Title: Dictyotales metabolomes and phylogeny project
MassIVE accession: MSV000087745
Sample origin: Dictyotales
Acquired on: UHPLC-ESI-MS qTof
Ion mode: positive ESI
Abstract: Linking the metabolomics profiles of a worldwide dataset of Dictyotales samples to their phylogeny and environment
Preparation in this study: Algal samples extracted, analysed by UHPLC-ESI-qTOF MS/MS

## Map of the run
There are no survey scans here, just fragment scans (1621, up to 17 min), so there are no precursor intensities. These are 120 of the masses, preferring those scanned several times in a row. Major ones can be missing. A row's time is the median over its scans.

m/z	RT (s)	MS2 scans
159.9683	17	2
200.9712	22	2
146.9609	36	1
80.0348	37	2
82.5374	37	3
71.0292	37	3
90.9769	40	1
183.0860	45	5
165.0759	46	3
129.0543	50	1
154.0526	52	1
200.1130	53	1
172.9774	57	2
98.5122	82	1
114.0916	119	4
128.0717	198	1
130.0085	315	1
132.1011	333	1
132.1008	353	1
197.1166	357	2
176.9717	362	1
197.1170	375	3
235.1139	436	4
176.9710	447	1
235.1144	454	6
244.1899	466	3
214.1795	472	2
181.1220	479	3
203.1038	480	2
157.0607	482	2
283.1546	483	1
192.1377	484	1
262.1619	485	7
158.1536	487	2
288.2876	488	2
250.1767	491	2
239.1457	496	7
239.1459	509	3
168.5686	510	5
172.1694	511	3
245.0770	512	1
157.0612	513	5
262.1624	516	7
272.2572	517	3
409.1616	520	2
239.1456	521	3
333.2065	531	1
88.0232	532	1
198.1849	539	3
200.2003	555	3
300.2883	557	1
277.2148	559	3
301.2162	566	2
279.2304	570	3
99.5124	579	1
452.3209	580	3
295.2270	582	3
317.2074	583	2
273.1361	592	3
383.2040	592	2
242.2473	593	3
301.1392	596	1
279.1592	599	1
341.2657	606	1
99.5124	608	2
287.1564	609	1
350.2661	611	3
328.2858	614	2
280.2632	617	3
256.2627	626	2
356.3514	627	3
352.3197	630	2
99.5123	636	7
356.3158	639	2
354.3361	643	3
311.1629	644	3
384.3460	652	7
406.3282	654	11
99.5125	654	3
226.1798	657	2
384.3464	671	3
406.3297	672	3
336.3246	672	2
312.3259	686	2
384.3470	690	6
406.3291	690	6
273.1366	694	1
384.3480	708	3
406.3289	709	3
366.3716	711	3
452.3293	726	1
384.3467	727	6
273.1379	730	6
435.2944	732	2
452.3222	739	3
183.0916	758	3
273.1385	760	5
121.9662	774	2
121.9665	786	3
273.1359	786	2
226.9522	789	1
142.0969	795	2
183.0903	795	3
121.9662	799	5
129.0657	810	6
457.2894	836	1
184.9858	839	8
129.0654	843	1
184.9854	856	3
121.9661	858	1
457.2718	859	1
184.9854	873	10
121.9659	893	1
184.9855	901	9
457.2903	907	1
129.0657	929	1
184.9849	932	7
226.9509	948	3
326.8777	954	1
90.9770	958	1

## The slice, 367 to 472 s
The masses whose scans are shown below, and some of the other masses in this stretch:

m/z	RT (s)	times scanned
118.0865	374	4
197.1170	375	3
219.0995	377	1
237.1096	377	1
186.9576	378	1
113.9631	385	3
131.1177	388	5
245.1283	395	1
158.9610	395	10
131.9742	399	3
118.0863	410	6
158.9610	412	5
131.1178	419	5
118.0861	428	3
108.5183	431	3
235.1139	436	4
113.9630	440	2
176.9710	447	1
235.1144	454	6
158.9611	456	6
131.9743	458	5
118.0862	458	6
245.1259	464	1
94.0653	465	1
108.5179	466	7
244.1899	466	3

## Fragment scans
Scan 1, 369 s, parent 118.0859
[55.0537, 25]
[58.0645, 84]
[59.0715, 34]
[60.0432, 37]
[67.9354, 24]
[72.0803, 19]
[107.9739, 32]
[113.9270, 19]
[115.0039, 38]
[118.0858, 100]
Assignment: Ion formula C5H12NO2+; adduct and structure open.

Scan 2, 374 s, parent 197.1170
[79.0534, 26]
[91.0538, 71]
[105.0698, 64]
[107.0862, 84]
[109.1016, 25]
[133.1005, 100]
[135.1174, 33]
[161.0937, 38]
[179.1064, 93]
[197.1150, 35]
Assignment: The ion is best explained as C11H17O3+.
Peak assignments: 79.0534 = C6H7+ (C5H10O3 lost); 91.0538 = C7H7+ (C4H10O3 lost); 105.0698 = C8H9+ (C3H8O3 lost); 107.0862 = C8H11+ (C3H6O3 lost); 109.1016 = C8H13+ (C3H4O3 lost); 133.1005 = C10H13+ (CH2O2 + H2O lost); 135.1174 = C10H15+ (CH2O3 lost); 179.1064 = C11H15O2+ (H2O lost); 197.1150 = C11H17O3+ (precursor)

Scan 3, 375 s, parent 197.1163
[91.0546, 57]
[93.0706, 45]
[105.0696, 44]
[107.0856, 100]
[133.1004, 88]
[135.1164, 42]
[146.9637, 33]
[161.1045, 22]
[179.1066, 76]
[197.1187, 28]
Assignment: Ion C11H17O3+, likely [M+H]+ of C11H16O3; structure open.
Structure candidates for C11H16O3 [M+H]+, most likely first: Loliolide, CC1(C)CC(O)CC2(C)OC(=O)C=C12 0.48; 2-hydroxy-8-methyl-10-oxatricyclo[5.4.0.04,8]undecan-9-one, CC12C(=O)OCC3C(O)CC1CCC32 0.08; 8-hydroxy-5,5-dimethyl-4-oxatricyclo[5.2.1.02,6]decan-3-one, CC1(C)OC(=O)C2C3CC(O)C(C3)C21 0.06; CC(C)(O)C1C2CC3OC(=O)C1C3C2 0.03; something else 0.35
Peak assignments: 91.0546 = C7H7+ (C4H10O3 lost); 93.0706 = C7H9+ (C4H8O3 lost); 105.0696 = C8H9+ (C3H8O3 lost); 107.0856 = C8H11+ (C3H6O3 lost); 133.1004 = C10H13+ (CH2O2 + H2O lost); 135.1164 = C10H15+ (CH2O3 lost); 179.1066 = C11H15O2+ (H2O lost); 197.1187 = C11H17O3+ (precursor)

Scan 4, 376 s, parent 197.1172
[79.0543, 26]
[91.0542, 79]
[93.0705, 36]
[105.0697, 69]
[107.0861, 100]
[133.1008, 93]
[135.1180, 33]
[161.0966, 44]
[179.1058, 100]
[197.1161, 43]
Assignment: C11H16O3, [M+H]+: Loliolide or an isomer (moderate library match). CC1(C)CC(O)CC2(C)OC(=O)C=C12.
Peak assignments: 79.0543 = C6H7+ (C5H10O3 lost); 91.0542 = C7H7+ (C4H10O3 lost); 93.0705 = C7H9+ (C4H8O3 lost); 105.0697 = C8H9+ (C3H8O3 lost); 107.0861 = C8H11+ (C3H6O3 lost); 133.1008 = C10H13+ (CH2O2 + H2O lost); 161.0966 = C11H13O+ (2 H2O lost); 179.1058 = C11H15O2+ (H2O lost); 197.1161 = C11H17O3+ (precursor)

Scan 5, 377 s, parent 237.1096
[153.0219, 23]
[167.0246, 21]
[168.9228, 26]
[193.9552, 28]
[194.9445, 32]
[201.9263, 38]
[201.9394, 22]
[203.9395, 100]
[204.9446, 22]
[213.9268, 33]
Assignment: No confident formula. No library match.

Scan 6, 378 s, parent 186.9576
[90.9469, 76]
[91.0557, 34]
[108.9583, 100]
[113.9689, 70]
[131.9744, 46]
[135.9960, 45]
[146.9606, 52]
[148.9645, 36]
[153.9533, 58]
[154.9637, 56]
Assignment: Likely inorganic or metal-containing ion.

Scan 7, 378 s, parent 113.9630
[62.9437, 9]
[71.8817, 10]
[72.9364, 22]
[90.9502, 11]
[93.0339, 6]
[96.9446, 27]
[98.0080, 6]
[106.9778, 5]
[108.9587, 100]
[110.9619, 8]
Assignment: Likely inorganic or metal-containing ion.

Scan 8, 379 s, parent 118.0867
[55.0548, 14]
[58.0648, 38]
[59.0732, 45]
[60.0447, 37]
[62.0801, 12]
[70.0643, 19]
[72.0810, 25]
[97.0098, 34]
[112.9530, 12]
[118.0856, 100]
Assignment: Ion formula C5H12NO2+; adduct and structure open.
Peak assignments: 55.0548 = C4H7+ (CH5NO2 lost); 58.0648 = C3H8N+ (C2H4O2 lost); 60.0447 = C2H6NO+ (C3H6O lost); 70.0643 = C4H8N+ (CH4O2 lost); 72.0810 = C4H10N+ (CH2O2 lost); 118.0856 = C5H12NO2+ (precursor)

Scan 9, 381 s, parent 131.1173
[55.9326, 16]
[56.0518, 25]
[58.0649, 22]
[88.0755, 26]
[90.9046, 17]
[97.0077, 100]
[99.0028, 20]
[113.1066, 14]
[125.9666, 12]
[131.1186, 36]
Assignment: Tentative composition C6H15N2O+. Much of the strong signal is not assigned to this ion.

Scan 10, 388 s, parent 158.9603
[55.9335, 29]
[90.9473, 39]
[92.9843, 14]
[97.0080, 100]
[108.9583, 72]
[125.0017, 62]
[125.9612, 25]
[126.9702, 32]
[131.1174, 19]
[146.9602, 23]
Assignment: Likely inorganic or metal-containing ion.

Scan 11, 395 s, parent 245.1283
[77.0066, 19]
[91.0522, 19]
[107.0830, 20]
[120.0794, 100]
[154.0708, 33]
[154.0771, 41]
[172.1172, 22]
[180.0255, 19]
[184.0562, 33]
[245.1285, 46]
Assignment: Tentative composition C14H17N2O2+. Much of the strong signal is not assigned to this ion.

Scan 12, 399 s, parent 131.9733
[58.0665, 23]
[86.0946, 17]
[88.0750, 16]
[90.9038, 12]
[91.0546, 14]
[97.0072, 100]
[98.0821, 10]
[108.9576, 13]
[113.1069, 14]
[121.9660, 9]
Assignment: No confident formula. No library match.

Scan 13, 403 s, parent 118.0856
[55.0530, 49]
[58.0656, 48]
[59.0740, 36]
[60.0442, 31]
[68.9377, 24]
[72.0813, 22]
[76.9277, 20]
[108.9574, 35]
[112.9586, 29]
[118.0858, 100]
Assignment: Tentative composition C5H12NO2+.

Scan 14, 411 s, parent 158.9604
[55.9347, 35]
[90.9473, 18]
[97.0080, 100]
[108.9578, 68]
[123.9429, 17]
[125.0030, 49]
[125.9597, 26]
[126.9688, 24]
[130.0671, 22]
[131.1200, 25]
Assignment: Likely inorganic or metal-containing ion.

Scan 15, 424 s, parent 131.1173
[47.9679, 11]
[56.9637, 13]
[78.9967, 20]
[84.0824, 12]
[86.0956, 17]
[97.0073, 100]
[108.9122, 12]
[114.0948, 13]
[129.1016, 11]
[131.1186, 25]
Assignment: Tentative composition C6H15N2O+. Much of the strong signal is not assigned to this ion.

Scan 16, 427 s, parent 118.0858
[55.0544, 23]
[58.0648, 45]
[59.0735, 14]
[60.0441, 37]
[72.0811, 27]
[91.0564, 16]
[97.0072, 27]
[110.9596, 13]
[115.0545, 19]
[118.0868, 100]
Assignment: Ion formula C5H12NO2+; adduct and structure open.

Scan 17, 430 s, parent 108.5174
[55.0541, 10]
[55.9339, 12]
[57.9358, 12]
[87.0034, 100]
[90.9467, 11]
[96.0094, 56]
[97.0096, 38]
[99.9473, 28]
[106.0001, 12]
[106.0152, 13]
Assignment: No confident formula. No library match.

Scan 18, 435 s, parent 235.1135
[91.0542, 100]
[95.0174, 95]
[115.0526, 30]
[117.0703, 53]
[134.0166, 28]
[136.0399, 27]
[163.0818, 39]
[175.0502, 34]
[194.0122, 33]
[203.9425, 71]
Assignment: By mass alone: 117.0703 C9H9+, 91.0542 C7H7+. No confident formula. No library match.

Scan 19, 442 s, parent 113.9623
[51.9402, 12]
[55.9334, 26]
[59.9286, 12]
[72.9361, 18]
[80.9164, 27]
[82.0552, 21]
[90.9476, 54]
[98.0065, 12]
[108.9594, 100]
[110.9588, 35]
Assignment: Likely inorganic or metal-containing ion.

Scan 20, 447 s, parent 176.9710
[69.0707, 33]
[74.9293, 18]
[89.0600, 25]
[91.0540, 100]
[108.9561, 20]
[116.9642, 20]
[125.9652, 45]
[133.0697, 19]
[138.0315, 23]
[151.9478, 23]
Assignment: No confident formula. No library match.

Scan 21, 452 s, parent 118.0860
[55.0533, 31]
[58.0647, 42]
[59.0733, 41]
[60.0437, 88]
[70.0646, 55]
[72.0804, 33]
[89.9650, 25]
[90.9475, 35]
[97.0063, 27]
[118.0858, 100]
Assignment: Ion formula C5H12NO2+; adduct and structure open.
Peak assignments: 55.0533 = C4H7+ (CH5NO2 lost); 58.0647 = C3H8N+ (C2H4O2 lost); 60.0437 = C2H6NO+ (C3H6O lost); 70.0646 = C4H8N+ (CH4O2 lost); 72.0804 = C4H10N+ (CH2O2 lost); 118.0858 = C5H12NO2+ (precursor)

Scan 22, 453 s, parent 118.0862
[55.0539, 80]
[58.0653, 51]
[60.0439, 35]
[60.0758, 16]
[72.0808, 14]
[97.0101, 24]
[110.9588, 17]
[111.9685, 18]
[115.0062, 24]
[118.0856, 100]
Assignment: Ion formula C5H12NO2+; adduct and structure open.
Peak assignments: 55.0539 = C4H7+ (CH5NO2 lost); 58.0653 = C3H8N+ (C2H4O2 lost); 60.0439 = C2H6NO+ (C3H6O lost); 72.0808 = C4H10N+ (CH2O2 lost); 118.0856 = C5H12NO2+ (precursor)

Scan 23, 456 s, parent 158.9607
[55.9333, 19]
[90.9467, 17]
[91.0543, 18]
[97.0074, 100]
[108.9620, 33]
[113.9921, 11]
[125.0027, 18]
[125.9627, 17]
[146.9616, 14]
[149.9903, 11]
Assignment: Likely inorganic or metal-containing ion. This scan alone may not settle the call.

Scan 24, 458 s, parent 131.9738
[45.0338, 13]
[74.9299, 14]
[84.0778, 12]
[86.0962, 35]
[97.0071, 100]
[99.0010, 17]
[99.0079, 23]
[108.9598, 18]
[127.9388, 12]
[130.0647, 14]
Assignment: No confident formula. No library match.

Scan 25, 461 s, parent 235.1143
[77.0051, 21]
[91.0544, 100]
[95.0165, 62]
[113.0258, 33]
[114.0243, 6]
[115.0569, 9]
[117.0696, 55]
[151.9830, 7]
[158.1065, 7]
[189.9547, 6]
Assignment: By mass alone: 117.0696 C9H9+, 91.0544 C7H7+. No confident formula. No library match.

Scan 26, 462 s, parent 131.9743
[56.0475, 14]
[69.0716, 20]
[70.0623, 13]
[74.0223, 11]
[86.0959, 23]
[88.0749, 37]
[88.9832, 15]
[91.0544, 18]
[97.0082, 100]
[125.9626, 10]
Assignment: No confident formula. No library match.

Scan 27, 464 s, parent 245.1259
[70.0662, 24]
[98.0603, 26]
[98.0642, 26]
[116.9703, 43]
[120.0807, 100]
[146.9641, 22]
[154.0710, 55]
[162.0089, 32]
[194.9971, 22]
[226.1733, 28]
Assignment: By mass alone: 120.0807 C8H10N+, 98.0603 C5H8NO+. No confident formula. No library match.

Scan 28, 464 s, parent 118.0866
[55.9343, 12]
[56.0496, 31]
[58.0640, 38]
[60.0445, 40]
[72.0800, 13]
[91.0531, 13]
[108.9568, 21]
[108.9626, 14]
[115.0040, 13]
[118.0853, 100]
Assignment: Tentative composition C5H12NO2+.

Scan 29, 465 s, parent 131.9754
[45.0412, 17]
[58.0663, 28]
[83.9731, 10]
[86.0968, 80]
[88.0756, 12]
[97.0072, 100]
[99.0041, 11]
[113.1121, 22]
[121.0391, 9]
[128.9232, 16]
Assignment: Tentative composition C3ClFN3+. Much of the strong signal is not assigned to this ion.

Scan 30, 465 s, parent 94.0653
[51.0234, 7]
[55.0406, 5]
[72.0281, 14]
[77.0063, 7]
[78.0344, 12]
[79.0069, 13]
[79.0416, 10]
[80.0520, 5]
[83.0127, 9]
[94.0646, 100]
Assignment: Tentative composition C6H8N+.

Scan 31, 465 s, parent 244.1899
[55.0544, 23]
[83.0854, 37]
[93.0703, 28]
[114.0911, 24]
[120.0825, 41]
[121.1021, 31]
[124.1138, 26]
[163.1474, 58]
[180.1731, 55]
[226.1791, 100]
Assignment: Ion C13H26NO3+, likely [M+H]+ of C13H25NO3; structure open.

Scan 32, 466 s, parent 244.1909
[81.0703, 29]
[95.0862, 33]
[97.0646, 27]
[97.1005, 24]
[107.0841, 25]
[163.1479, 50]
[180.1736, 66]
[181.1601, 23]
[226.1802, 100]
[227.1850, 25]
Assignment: Ion C13H26NO3+, likely [M+H]+ of C13H25NO3; structure open. Class: Fatty Acyls.
Structure candidates for C13H25NO3 [M+H]+, most likely first: 13-amino-13-oxotridecanoic acid, NC(=O)CCCCCCCCCCCC(=O)O (in silico) 0.21; something else 0.79
Peak assignments: 81.0703 = C6H9+ (C7H17NO3 lost); 95.0862 = C7H11+ (C6H15NO3 lost); 97.0646 = C6H9O+ (C7H17NO2 lost); 97.1005 = C7H13+ (C6H13NO3 lost); 163.1479 = C12H19+; 180.1736 = C12H22N+ (CH2O2 + H2O lost); 226.1802 = C13H24NO2+ (H2O lost)

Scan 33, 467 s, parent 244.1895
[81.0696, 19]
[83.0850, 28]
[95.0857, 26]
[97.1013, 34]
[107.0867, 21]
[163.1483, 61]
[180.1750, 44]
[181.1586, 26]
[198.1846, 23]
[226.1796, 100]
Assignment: Ion C13H26NO3+, likely [M+H]+ of C13H25NO3; structure open.
Structure candidates for C13H25NO3 [M+H]+, most likely first: 13-amino-13-oxotridecanoic acid, NC(=O)CCCCCCCCCCCC(=O)O (in silico) 0.21; something else 0.79
Peak assignments: 81.0696 = C6H9+ (C7H17NO3 lost); 83.0850 = C6H11+ (C7H15NO3 lost); 95.0857 = C7H11+ (C6H15NO3 lost); 97.1013 = C7H13+ (C6H13NO3 lost); 163.1483 = C12H19+; 180.1750 = C12H22N+ (CH2O2 + H2O lost); 181.1586 = C12H21O+ (CH5NO2 lost); 198.1846 = C12H24NO+ (CH2O2 lost); 226.1796 = C13H24NO2+ (H2O lost)

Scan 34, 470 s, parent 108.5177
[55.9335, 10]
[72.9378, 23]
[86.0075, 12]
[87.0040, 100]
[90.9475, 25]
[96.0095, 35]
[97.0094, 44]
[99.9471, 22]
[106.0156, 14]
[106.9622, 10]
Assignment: No confident formula. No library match.

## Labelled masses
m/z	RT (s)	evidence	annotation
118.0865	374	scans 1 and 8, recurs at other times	probably C5H12NO2+ (perhaps background, or a peak's tail)
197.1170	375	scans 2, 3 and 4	tentatively Loliolide or an isomer, C11H16O3 [M+H]+
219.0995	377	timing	probably [M+Na]+ of the molecule that gives 197.1170 (tentatively Loliolide or an isomer)
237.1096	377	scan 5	not assigned
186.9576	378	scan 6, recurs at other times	probably an inorganic or metal-containing ion (perhaps background, or a peak's tail)
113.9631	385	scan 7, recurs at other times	probably an inorganic or metal-containing ion (perhaps background, or a peak's tail)
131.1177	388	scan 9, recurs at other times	tentatively C6H15N2O+ (the spectrum may be mixed) (perhaps background, or a peak's tail)
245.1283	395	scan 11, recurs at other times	tentatively C14H17N2O2+ (the spectrum may be mixed) (perhaps background, or a peak's tail)
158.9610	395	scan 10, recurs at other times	probably an inorganic or metal-containing ion (perhaps background, or a peak's tail)
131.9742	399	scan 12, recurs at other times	not assigned (perhaps background, or a peak's tail)
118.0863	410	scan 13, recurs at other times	tentatively C5H12NO2+ (perhaps background, or a peak's tail)
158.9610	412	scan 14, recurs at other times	probably an inorganic or metal-containing ion (perhaps background, or a peak's tail)
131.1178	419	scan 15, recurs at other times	tentatively C6H15N2O+ (the spectrum may be mixed) (perhaps background, or a peak's tail)
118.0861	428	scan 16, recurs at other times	probably C5H12NO2+ (perhaps background, or a peak's tail)
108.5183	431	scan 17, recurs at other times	not assigned (perhaps background, or a peak's tail)
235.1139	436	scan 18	not assigned
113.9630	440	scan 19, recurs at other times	probably an inorganic or metal-containing ion (perhaps background, or a peak's tail)
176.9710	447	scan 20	not assigned
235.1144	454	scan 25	not assigned
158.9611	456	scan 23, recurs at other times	probably an inorganic or metal-containing ion (perhaps background, or a peak's tail)
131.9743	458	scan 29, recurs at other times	tentatively C3ClFN3+ (the spectrum may be mixed) (perhaps background, or a peak's tail)
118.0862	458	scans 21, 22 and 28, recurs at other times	C5H12NO2+ (perhaps background, or a peak's tail)
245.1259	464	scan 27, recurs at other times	not assigned (perhaps background, or a peak's tail)
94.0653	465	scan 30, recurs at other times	tentatively C6H8N+ (perhaps background, or a peak's tail)
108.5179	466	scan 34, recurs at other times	not assigned (perhaps background, or a peak's tail)
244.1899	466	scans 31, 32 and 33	probably C13H25NO3 [M+H]+

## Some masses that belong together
- At 375 s, 2 masses probably come from one molecule, tentatively Loliolide or an isomer (C11H16O3): 197.1170 [M+H]+ and 219.0995 [M+Na]+.